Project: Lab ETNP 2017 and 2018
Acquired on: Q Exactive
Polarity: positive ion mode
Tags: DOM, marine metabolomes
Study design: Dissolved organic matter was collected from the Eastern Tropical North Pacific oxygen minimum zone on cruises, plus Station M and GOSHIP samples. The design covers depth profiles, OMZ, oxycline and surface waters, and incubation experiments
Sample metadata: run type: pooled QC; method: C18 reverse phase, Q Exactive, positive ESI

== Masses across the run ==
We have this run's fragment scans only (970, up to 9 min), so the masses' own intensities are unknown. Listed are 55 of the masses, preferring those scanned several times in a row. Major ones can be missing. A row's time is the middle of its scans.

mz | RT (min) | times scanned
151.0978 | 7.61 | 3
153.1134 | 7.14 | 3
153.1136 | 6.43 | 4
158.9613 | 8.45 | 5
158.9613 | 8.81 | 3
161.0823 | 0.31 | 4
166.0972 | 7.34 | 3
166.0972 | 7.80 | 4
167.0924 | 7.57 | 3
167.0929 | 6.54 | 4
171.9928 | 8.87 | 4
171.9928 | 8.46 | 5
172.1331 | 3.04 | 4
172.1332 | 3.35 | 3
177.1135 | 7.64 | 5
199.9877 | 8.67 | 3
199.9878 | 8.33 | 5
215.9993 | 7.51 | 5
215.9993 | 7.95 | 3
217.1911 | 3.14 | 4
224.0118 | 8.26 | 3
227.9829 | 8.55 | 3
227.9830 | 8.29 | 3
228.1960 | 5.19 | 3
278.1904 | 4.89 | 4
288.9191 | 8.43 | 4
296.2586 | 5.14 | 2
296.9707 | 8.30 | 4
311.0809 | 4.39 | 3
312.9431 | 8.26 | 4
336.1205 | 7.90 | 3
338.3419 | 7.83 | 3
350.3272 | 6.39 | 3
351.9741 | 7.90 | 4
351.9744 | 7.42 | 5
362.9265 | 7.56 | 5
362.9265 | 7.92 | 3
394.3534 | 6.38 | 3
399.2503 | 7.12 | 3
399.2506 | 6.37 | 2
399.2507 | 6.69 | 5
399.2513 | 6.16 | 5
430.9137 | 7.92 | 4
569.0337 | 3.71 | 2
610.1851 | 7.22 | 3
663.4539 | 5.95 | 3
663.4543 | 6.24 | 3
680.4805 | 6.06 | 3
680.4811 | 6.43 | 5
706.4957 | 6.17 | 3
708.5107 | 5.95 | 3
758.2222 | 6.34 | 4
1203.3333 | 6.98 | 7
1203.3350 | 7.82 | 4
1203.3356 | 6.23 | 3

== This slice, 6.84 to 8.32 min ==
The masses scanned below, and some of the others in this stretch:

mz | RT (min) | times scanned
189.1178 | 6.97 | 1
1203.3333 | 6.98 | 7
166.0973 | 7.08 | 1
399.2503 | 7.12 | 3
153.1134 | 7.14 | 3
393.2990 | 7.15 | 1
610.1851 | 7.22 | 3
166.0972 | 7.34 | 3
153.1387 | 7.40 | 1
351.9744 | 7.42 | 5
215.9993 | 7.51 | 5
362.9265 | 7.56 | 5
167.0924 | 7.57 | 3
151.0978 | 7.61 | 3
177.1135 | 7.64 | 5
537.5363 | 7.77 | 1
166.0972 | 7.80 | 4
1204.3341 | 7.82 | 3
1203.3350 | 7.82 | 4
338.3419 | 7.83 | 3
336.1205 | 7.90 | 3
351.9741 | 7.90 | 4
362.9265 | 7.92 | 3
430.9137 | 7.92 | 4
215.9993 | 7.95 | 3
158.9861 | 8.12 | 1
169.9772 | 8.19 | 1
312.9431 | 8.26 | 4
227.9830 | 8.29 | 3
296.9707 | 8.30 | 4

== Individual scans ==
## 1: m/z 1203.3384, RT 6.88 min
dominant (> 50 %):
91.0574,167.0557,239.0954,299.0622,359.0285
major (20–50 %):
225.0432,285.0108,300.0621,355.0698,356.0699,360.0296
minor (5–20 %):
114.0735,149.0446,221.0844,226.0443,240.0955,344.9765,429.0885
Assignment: Likely siloxane background ion. Confidence 0.95.

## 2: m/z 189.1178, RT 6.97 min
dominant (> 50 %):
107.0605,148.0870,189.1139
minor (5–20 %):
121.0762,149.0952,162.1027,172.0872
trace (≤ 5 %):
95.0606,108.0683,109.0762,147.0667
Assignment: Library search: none. No formula scored well.

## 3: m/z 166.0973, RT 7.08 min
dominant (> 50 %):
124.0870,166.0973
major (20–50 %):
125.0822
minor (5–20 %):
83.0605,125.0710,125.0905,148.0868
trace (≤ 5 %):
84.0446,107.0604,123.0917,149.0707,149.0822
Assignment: Likely formula C8H11N3O ([M+H]+, ion C8H12N3O+). Confidence 0.89.
Possible structures for C8H11N3O [M+H]+ (probability):
- 0.09 N-(2,5-dimethylpyrimidin-4-yl)acetamide, CC(=O)Nc1nc(C)ncc1C (in silico)
- 0.04 CC(=O)Nc1cnc(C)nc1C (in silico)
- 0.04 CC(=O)Nc1nc(C)cnc1C (in silico)
- 0.83 none of these

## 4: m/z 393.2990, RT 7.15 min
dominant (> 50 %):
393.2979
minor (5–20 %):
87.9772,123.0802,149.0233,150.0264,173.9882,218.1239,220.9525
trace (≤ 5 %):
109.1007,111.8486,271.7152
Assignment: Tentative composition C22H42NaO4+. Another ion of the same compound would help confirm this.

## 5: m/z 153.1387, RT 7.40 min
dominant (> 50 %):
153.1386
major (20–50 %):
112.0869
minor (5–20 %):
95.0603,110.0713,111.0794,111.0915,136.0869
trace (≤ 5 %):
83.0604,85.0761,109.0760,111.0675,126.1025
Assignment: Tentative composition C9H17N2+. This spectrum alone may not be enough to confirm it.

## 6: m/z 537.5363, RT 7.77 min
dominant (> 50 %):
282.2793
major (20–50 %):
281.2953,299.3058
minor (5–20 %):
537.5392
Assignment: [M+H]+ of C34H68N2O2; a weak lead is N-[2-(hexadecanoylamino)ethyl]hexadecanamide, CCCCCCCCCCCCCCCC(=O)NCCNC(=O)CCCCCCCCCCCCCCC or something close to it. Confidence 0.61. Class: Fatty Acyls.

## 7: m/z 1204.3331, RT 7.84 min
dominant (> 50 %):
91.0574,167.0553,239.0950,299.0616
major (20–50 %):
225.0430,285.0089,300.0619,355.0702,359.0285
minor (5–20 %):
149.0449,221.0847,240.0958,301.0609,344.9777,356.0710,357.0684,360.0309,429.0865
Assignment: Likely siloxane background ion. Confidence 0.95.

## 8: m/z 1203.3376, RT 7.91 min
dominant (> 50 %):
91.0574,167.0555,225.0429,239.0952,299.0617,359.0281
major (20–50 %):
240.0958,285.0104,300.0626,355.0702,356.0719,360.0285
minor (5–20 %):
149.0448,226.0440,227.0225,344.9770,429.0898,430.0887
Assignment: Likely siloxane background ion. Confidence 0.95.

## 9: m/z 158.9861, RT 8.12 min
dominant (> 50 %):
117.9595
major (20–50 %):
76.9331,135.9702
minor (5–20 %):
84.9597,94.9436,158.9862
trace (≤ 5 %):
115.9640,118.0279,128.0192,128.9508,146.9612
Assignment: Likely inorganic or metal-containing ion. Confidence 0.80.

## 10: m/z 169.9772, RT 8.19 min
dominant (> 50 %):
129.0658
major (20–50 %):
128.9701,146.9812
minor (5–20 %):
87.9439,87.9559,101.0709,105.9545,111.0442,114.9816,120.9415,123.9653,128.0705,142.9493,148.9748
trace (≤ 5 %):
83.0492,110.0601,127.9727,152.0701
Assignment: Likely inorganic or metal-containing ion. Confidence 0.80.

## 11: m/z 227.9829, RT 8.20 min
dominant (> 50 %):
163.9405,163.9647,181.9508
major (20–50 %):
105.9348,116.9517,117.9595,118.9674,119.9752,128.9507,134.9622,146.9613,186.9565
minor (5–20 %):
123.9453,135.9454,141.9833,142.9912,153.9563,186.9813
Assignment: Likely inorganic or metal-containing ion. Confidence 0.80.

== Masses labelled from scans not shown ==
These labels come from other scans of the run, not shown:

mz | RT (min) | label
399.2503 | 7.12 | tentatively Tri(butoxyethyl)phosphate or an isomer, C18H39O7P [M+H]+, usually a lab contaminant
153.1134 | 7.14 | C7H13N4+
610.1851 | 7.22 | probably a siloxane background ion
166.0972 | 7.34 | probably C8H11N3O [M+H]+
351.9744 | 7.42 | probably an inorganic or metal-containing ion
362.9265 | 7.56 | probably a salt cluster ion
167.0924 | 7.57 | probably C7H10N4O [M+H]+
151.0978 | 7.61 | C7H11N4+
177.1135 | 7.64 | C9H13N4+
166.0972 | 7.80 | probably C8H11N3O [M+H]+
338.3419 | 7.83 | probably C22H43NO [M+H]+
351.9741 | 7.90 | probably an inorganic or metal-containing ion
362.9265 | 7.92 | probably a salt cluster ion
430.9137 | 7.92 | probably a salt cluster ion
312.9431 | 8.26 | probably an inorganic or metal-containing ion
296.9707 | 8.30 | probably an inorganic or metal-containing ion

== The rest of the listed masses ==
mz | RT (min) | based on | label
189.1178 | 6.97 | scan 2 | no label
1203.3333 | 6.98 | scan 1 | probably a siloxane background ion
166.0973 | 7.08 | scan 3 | probably C8H11N3O [M+H]+
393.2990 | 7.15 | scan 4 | tentatively C22H42NaO4+
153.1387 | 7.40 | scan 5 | tentatively C9H17N2+
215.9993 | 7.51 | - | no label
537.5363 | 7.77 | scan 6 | tentatively N-[2-(hexadecanoylamino)ethyl]hexadecanamide or an isomer, C34H68N2O2 [M+H]+, usually a lab contaminant
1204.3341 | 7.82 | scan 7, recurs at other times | probably a siloxane background ion (perhaps background, or a peak's tail)
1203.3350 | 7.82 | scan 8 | probably a siloxane background ion
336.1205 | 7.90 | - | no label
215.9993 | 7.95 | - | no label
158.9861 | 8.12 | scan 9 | probably an inorganic or metal-containing ion
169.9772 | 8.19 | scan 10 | probably an inorganic or metal-containing ion
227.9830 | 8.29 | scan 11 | probably an inorganic or metal-containing ion